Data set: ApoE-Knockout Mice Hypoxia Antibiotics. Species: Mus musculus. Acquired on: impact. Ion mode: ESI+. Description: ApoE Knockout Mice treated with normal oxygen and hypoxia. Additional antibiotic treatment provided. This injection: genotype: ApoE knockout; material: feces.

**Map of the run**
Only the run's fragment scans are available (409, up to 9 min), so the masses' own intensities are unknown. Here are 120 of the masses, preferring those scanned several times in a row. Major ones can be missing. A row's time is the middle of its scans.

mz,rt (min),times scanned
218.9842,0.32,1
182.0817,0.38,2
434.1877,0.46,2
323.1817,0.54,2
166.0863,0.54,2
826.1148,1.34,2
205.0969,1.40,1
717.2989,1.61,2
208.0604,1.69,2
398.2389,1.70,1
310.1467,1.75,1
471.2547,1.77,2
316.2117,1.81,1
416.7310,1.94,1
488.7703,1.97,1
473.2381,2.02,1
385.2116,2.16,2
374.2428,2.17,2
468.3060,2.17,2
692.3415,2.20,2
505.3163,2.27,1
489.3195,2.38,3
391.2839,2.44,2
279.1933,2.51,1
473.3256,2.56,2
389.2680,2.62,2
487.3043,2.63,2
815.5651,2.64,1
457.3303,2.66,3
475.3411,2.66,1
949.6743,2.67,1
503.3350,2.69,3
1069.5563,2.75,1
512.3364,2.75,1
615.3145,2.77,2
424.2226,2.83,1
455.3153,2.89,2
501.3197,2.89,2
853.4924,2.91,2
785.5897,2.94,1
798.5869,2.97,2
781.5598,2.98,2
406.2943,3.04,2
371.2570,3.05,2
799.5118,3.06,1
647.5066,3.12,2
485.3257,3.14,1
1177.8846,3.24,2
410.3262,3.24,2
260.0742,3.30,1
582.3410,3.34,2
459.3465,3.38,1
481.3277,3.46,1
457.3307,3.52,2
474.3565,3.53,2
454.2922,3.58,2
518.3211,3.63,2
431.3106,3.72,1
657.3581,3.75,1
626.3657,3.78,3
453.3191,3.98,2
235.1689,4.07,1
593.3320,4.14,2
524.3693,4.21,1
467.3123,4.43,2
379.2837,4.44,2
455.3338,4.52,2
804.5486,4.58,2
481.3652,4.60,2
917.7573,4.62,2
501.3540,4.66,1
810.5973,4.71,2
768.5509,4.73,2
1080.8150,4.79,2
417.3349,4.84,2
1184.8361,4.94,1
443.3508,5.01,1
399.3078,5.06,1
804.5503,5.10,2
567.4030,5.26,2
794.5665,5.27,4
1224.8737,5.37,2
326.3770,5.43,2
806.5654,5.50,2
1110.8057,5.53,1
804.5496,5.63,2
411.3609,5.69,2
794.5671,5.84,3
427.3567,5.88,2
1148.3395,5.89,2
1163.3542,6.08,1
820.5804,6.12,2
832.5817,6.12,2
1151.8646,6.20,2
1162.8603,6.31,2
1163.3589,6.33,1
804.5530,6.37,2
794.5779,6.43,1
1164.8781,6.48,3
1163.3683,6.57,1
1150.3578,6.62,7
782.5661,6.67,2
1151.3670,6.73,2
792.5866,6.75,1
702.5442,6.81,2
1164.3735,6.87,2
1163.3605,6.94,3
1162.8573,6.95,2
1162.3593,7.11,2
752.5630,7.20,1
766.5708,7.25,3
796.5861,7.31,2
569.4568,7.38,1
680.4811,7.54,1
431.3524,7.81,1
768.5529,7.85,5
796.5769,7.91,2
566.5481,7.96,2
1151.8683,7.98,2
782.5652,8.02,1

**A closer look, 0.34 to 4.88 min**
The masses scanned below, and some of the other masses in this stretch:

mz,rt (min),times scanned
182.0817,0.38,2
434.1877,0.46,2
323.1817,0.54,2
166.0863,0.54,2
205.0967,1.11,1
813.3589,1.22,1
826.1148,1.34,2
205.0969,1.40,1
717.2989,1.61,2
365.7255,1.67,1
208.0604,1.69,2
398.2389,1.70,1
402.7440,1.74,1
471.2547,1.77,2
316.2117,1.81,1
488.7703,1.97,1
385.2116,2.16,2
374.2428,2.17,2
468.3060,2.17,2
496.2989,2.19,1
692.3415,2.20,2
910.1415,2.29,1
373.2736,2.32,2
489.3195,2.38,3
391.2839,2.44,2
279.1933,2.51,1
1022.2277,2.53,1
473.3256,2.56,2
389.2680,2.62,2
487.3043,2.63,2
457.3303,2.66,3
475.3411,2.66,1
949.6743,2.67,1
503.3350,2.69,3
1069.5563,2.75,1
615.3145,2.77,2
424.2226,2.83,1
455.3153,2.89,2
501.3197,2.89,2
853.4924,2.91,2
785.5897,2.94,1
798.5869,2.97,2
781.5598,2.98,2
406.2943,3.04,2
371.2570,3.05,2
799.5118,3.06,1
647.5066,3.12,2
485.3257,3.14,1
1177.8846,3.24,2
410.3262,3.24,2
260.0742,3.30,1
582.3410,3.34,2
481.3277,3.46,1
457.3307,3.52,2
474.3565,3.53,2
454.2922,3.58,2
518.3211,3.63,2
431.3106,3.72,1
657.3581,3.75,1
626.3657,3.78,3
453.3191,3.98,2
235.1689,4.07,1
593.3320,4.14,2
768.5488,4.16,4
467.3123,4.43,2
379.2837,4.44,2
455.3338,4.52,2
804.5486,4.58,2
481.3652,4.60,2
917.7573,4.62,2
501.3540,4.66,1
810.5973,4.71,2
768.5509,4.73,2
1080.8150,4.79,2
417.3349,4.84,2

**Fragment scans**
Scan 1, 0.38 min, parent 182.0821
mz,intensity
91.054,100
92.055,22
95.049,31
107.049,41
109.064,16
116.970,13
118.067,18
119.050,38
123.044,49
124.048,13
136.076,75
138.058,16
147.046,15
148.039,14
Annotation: Likely Tyrosine, NC(Cc1ccc(O)cc1)C(=O)O (C9H11NO3, [M+H]+). (p = 0.83).
Ranked candidates for C9H11NO3 [M+H]+: Tyrosine, NC(Cc1ccc(O)cc1)C(=O)O (83%); something else (17%)
Peak formulas, by exact mass: 148.039: C8H6NO2+; 136.076: C8H10NO+ tyrosine immonium; 123.044: C7H7O2+ (C2H5NO lost); 119.050: C8H7O+ (CH5NO2 lost); 109.064: C7H9O+ (piece *Cc1ccc(O)cc1); 107.049: C7H7O+ hydroxybenzyl; 95.049: C6H7O+ (piece *c1ccc(O)cc1); 91.054: C7H7+ benzyl/tropylium

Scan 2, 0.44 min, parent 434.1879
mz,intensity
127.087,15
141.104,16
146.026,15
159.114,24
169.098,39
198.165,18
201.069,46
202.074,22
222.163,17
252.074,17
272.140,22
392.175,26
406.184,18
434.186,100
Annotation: C17H32N5O4S2+; most likely C17H31N5O4S2 as [M+H]+. No structure assigned. This scan alone may not settle the call. (p = 0.79).
Peak formulas, by exact mass: 434.186: C17H32N5O4S2+ (precursor); 222.163: C9H24N3OS+; 146.026: C5H8NO2S+; 127.087: C6H11N2O+

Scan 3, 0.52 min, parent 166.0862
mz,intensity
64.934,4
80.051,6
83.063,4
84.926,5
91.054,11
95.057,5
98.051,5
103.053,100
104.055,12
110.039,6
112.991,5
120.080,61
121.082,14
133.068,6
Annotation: The ion is C9H12NO2+. This scan alone may not settle the call.

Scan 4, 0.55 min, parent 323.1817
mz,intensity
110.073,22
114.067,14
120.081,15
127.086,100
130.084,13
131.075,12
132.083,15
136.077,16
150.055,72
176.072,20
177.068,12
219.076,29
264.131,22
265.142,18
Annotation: Small ions: 120.081 C8H10N+.

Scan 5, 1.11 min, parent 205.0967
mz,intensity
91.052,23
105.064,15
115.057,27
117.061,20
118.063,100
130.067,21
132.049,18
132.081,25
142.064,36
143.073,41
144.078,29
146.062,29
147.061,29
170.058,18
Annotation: The ion is C11H13N2O2+. This scan alone may not settle the call. Much of the strong signal is not assigned to this ion.

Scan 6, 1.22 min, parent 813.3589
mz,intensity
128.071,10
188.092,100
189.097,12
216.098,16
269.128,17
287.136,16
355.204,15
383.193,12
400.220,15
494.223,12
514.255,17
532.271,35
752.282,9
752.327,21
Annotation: Small ions: 128.071 C6H10NO2+.

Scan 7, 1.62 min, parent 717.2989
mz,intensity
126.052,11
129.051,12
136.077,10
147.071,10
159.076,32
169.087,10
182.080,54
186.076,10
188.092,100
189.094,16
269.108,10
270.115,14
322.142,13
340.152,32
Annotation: Not annotated.

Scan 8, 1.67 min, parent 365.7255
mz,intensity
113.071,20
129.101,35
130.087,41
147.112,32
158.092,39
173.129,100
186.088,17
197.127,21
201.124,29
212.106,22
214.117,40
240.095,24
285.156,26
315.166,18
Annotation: Small ions: 147.112 C6H15N2O2+, 130.087 C6H12NO2+, 113.071 C5H9N2O+.

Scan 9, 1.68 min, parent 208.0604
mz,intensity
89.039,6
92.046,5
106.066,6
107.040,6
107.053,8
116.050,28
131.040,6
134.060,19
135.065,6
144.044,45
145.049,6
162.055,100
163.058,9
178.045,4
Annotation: The ion is C10H10NO4+. This scan alone may not settle the call. (p = 0.97).
Peak formulas, by exact mass: 162.055: C9H8NO2+ (CH2O2 lost); 144.044: C9H6NO+ (CH2O2 + H2O lost); 134.060: C8H8NO+ (C2H2O3 lost); 106.066: C7H8N+; 89.039: C7H5+

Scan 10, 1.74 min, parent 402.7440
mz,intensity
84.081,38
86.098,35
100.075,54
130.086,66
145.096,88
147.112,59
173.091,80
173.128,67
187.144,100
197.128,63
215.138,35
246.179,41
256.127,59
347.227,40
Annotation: Small ions: 147.112 C6H15N2O2+, 145.096 C6H13N2O2+, 84.081 C5H10N+.

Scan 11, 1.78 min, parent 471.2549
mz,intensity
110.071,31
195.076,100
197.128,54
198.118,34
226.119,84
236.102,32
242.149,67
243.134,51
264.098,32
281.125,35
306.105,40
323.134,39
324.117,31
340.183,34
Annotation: C20H35N6O7+; most likely C20H34N6O7 as [M+H]+. No structure assigned. (p = 0.81).
Ranked candidates for C20H34N6O7 [M+H]+: CC(C)CC(NC(=O)C(CCC(N)=O)NC(=O)C1CCCN1C(=O)C(N)CC(N)=O)C(=O)O (in silico) (12%); CCC(C)C(NC(=O)C(CCC(N)=O)NC(=O)C1CCCN1C(=O)C(N)CC(N)=O)C(=O)O (in silico) (7%); something else (81%)
Peak formulas, by exact mass: 340.183: C11H26N5O7+; 324.117: C14H18N3O6+; 323.134: C14H19N4O5+; 306.105: C9H16N5O7+; 281.125: C12H17N4O4+; 264.098: C12H14N3O4+; 242.149: C11H20N3O3+; 236.102: C11H14N3O3+; 197.128: C10H17N2O2+; 195.076: C9H11N2O3+; 110.071: C5H8N3+

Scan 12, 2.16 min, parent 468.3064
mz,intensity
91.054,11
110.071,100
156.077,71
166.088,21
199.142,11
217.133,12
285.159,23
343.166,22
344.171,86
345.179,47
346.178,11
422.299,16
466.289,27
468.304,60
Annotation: Best ion formula, uncertain: C24H42N3O6+. This scan alone may not settle the call.

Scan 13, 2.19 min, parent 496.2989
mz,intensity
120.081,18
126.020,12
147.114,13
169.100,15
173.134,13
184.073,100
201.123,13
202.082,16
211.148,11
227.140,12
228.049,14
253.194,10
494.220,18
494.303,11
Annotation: Small ions: 169.100 C13H13+, 120.081 C8H10N+.

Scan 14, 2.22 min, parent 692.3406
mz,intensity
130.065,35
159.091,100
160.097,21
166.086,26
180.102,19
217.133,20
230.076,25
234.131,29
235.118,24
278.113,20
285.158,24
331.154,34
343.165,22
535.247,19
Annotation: Small ions: 160.097 C7H14NO3+, 159.091 C10H11N2+, 130.065 C9H8N+.

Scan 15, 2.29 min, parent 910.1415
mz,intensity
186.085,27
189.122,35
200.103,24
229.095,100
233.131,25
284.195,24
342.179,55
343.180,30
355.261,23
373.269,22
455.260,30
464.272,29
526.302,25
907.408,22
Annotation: No annotation.

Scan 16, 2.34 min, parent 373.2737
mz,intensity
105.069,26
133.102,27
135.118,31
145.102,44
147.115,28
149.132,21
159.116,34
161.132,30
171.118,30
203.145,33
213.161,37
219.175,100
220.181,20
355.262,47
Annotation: The ion is C24H37O3+.

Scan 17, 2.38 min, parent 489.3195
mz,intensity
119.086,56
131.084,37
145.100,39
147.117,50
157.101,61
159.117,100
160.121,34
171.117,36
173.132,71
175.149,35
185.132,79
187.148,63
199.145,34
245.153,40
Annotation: Best ion formula, uncertain: C29H45O6+. (p = 0.52).
Peak formulas, by exact mass: 245.153: C16H21O2+; 187.148: C14H19+; 185.132: C14H17+; 175.149: C13H19+; 173.132: C13H17+; 171.117: C13H15+; 159.117: C12H15+; 157.101: C12H13+; 147.117: C11H15+; 145.100: C11H13+; 131.084: C10H11+; 119.086: C9H11+

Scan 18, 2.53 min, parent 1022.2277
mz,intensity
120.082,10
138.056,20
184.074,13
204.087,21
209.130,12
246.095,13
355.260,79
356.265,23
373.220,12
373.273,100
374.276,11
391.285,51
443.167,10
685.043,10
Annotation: Small ions: 138.056 C7H8NO2+.

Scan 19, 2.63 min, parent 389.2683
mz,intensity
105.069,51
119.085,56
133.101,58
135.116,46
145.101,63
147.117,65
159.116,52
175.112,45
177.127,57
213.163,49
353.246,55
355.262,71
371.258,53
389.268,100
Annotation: The ion is C24H37O4+. (p = 0.99). Class: Steroids and steroid derivatives.
Peak formulas, by exact mass: 389.268: C24H37O4+ (precursor); 371.258: C24H35O3+ (H2O lost); 353.246: C24H33O2+ (2 H2O lost); 213.163: C16H21+; 177.127: C12H17O+; 175.112: C12H15O+; 159.116: C12H15+; 147.117: C11H15+; 145.101: C11H13+; 135.116: C10H15+; 133.101: C10H13+; 119.085: C9H11+; 105.069: C8H9+

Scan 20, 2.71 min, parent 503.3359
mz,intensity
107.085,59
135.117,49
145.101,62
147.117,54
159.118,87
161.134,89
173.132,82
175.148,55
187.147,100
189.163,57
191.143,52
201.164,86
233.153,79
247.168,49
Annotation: [M+H]+ of C30H46O6; probably ilexgeninA, CC1CCC2(C(=O)O)CCC3(C)C(=CCC4C5(C)CCC(O)C(C)(C(=O)O)C5CCC43C)C2C1(C)O or a near isomer. (p = 0.72).
Ranked candidates for C30H46O6 [M+H]+: ilexgeninA, CC1CCC2(C(=O)O)CCC3(C)C(=CCC4C5(C)CCC(O)C(C)(C(=O)O)C5CCC43C)C2C1(C)O (11%); 16-Hydroxygypsogenic acid, CC1(C)CCC2(C(=O)O)C(O)CC3(C)C(=CCC4C5(C)CCC(O)C(C)(C(=O)O)C5CCC43C)C2C1 (5%); something else (84%)
Peak formulas, by exact mass: 247.168: C16H23O2+; 233.153: C15H21O2+; 201.164: C15H21+; 191.143: C13H19O+; 189.163: C14H21+; 187.147: C14H19+; 175.148: C13H19+; 173.132: C13H17+; 147.117: C11H15+; 145.101: C11H13+; 135.117: C10H15+; 107.085: C8H11+

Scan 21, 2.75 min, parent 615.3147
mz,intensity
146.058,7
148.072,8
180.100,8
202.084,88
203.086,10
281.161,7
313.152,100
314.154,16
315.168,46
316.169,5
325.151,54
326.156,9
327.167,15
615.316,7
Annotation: Tentatively Urobilinogen, CCC1=C(C)C(Cc2[nH]c(Cc3[nH]c(CC4NC(=O)C(C)=C4CC)c(C)c3CCC(=O)O)c(CCC(=O)O)c2C)NC1=O (C33H44N4O6, [M+Na]+). (p = 0.56).
Ranked candidates for C33H44N4O6 [M+Na]+: Urobilinogen, CCC1=C(C)C(Cc2[nH]c(Cc3[nH]c(CC4NC(=O)C(C)=C4CC)c(C)c3CCC(=O)O)c(CCC(=O)O)c2C)NC1=O (56%); CCC1=C(C)C(Cc2[nH]c(Cc3[nH]c(CC4NC(=O)C(CC)=C4C)c(C)c3CCC(=O)O)c(CCC(=O)O)c2C)NC1=O (16%); something else (28%)
Peak formulas, by exact mass: 615.316: C33H44N4NaO6+ (precursor); 202.084: C10H13NNaO2+; 148.072: C4H10N3O3+; 146.058: C7H9NNaO+

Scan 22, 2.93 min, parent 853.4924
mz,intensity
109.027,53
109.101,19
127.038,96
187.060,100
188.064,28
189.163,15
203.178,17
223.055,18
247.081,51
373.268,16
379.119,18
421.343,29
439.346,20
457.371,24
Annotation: Best ion formula, uncertain: C45H73O15+. (p = 0.61).
Peak formulas, by exact mass: 247.081: C10H15O7+; 203.178: C15H23+; 189.163: C14H21+; 187.060: C8H11O5+; 127.038: C6H7O3+; 109.101: C8H13+; 109.027: C6H5O2+

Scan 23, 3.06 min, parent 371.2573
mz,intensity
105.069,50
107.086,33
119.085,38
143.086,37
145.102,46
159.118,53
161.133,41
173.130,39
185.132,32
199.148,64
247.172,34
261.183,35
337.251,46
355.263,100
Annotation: The ion is C24H35O3+.

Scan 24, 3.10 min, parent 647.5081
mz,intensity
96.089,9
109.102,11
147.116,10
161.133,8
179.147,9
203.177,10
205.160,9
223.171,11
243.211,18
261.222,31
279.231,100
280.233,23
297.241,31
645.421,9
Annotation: Best ion formula, uncertain: C36H71O9+. This scan alone may not settle the call. (p = 0.77).
Ranked candidates for C36H70O9 [M+H]+: O=C(O)CCCCCCCC(O)C(O)CCCCCCCCOC(=O)CCCCCCCC(O)C(O)CCCCCCCCO (14%); 1-(O-glucopyranosyl)-27-keto-(1,3R,29R)-triacontanetriol, CC(O)CC(=O)CCCCCCCCCCCCCCCCCCCCCCCC(O)CCOC1OC(CO)C(O)C(O)C1O (3%); something else (83%)
Peak formulas, by exact mass: 297.241: C18H33O3+; 279.231: C18H31O2+; 261.222: C18H29O+; 243.211: C18H27+; 161.133: C12H17+; 147.116: C11H15+

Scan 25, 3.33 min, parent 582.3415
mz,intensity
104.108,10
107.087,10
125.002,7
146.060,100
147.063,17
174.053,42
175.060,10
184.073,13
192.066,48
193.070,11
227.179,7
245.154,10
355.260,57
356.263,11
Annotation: C34H48NO7+; most likely C34H47NO7 as [M+H]+. No structure assigned. (p = 0.87).
Ranked candidates for C34H47NO7 [M+H]+: CC(CCC(=O)O)C1CCC2C3C(O)CC4CC(OC(=O)CC5C(=O)Nc6ccccc65)CCC4(C)C3CC(O)C12C (in silico) (19%); something else (81%)
Peak formulas, by exact mass: 355.260: C24H35O2+; 245.154: C16H21O2+; 227.179: C17H23+; 192.066: C10H10NO3+; 175.060: C7H11O5+; 146.060: C9H8NO+

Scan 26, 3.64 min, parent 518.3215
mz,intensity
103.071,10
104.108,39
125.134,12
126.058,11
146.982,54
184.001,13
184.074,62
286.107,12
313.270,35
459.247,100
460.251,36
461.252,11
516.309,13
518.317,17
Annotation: Probably LPC 16:0, C24H50NO7P, as [M+Na]+. (p = 0.76).
Peak formulas, by exact mass: 518.317: C24H50NNaO7P+ (precursor); 459.247: C21H41NaO7P+ (C3H9N lost); 146.982: C2H5NaO4P+

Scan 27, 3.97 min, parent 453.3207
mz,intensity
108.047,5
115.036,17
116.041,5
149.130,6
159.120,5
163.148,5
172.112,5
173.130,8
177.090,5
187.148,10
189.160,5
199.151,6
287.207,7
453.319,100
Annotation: Small ions: 172.112 C12H14N+, 163.148 C12H19+.

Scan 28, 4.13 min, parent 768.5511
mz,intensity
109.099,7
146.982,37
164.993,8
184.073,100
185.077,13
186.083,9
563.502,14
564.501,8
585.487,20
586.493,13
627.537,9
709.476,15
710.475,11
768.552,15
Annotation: Best ion formula, uncertain: C43H79NO8P+. (p = 0.52).
Peak formulas, by exact mass: 768.552: C43H79NO8P+ (precursor); 710.475: C39H69NO8P+ (C4H10 lost); 709.476: C40H70O8P+ (C3H9N lost); 627.537: C41H71O4+; 586.493: C34H69NO4P+; 585.487: C38H65O4+; 563.502: C36H67O4+; 184.073: C5H15NO4P+

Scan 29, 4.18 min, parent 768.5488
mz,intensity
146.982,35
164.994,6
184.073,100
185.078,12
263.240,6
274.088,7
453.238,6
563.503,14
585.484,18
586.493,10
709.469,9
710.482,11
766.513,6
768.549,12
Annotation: Best ion formula, uncertain: C43H79NO8P+. (p = 0.52).
Peak formulas, by exact mass: 768.549: C43H79NO8P+ (precursor); 710.482: C40H71O8P+•; 586.493: C34H69NO4P+; 585.484: C38H65O4+; 563.503: C36H67O4+; 453.238: C24H38O6P+; 184.073: C5H15NO4P+; 164.994: C4H6O5P+

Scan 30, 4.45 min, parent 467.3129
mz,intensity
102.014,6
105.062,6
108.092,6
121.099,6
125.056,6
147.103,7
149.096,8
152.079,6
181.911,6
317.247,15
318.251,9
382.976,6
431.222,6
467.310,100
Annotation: Best ion formula, uncertain: C28H44NaO4+. Another ion of the same compound would help confirm this.

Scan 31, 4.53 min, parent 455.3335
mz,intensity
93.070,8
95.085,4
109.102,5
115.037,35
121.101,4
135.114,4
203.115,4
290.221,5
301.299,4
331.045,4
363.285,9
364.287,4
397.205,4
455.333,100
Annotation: Best ion formula, uncertain: C24H48NaO6+. (p = 0.56).
Peak formulas, by exact mass: 455.333: C24H48NaO6+ (precursor); 363.285: C21H40NaO3+ (C3H8O3 lost); 121.101: C9H13+; 115.037: C3H8NaO3+; 95.085: C7H11+; 93.070: C7H9+

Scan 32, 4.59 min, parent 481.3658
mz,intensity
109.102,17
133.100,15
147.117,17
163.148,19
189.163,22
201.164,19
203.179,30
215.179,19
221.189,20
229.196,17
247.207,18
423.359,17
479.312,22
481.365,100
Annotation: C30H50NaO3+; most likely C30H50O3 as [M+Na]+. No structure assigned. This scan alone may not settle the call. (p = 0.79).
Peak formulas, by exact mass: 481.365: C30H50NaO3+ (precursor); 221.189: C15H25O+; 215.179: C16H23+; 203.179: C15H23+; 201.164: C15H21+; 189.163: C14H21+; 163.148: C12H19+; 147.117: C11H15+

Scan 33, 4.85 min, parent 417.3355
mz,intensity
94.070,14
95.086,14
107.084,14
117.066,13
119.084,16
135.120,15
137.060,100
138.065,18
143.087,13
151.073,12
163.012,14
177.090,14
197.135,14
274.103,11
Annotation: The ion is C27H45O3+.

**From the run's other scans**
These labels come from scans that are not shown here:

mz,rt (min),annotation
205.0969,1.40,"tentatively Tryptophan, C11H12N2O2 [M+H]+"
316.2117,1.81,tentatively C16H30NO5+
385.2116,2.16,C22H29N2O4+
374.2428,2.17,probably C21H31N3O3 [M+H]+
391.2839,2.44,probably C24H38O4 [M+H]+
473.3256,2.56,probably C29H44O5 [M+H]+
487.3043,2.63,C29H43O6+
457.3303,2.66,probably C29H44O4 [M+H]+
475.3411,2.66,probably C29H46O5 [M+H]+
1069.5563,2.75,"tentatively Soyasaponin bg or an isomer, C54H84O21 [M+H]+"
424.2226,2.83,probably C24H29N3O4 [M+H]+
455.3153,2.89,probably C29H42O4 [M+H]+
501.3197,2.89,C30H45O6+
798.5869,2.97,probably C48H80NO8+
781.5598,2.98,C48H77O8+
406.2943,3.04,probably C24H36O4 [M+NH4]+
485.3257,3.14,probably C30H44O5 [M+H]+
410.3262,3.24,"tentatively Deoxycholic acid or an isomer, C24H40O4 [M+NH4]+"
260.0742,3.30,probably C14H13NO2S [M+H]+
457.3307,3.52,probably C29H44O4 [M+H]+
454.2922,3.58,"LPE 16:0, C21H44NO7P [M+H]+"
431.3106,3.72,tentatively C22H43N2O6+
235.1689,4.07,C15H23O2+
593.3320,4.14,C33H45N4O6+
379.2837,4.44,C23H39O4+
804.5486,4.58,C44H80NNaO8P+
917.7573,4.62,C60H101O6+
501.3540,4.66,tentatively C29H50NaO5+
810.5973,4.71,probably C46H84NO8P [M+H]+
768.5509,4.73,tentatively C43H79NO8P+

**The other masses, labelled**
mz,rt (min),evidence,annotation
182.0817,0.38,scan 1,"likely Tyrosine, C9H11NO3 [M+H]+"
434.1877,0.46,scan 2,probably C17H31N5O4S2 [M+H]+
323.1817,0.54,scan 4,not assigned
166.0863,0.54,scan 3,probably C9H12NO2+
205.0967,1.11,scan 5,probably C11H13N2O2+ (the spectrum may be mixed)
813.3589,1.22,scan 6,not assigned
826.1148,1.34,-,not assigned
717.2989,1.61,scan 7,not assigned
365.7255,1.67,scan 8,not assigned
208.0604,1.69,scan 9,probably C10H10NO4+
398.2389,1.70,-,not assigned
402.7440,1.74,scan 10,not assigned
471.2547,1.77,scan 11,probably C20H34N6O7 [M+H]+
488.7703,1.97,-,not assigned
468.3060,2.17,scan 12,tentatively C24H42N3O6+
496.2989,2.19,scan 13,not assigned
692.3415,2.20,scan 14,not assigned
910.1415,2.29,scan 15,not assigned
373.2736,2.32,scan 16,probably C24H37O3+
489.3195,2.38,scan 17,tentatively C29H45O6+
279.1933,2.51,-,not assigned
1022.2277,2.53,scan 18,not assigned
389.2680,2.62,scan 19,C24H37O4+
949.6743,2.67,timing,probably [2M+H]+ of the molecule that gives 475.3411 (C29H46O5)
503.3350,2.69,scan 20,"likely ilexgeninA or an isomer, C30H46O6 [M+H]+"
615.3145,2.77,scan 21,"tentatively Urobilinogen, C33H44N4O6 [M+Na]+"
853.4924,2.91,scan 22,tentatively C45H73O15+
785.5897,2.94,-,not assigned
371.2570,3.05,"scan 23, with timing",probably [M+H-H2O]+ of the molecule that gives 406.2943 (C24H36O4)
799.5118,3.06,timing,probably [2M+Na]+ of the molecule that gives 406.2943 (C24H36O4)
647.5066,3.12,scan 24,tentatively C36H71O9+
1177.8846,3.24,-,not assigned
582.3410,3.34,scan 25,probably C34H47NO7 [M+H]+
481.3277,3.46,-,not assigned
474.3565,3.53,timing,probably [M+NH4]+ of the molecule that gives 457.3307 (C29H44O4)
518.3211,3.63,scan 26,"likely LPC 16:0, C24H50NO7P [M+Na]+"
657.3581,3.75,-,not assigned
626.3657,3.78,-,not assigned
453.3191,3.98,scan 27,not assigned
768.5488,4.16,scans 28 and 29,tentatively C43H79NO8P+
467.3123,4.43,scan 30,tentatively C28H44NaO4+
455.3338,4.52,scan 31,tentatively C24H48NaO6+
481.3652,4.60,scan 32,probably C30H50O3 [M+Na]+
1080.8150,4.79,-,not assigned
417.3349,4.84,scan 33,probably C27H45O3+

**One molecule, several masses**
- At 2.66 min, 2 masses probably come from one molecule, C29H46O5: 475.3411 [M+H]+ and 949.6743 [2M+H]+.
- At 3.04 min, 3 masses probably come from one molecule, C24H36O4: 406.2943 [M+NH4]+, 371.2570 [M+H-H2O]+ and 799.5118 [2M+Na]+.
- At 3.52 min, 2 masses probably come from one molecule, C29H44O4: 457.3307 [M+H]+ and 474.3565 [M+NH4]+.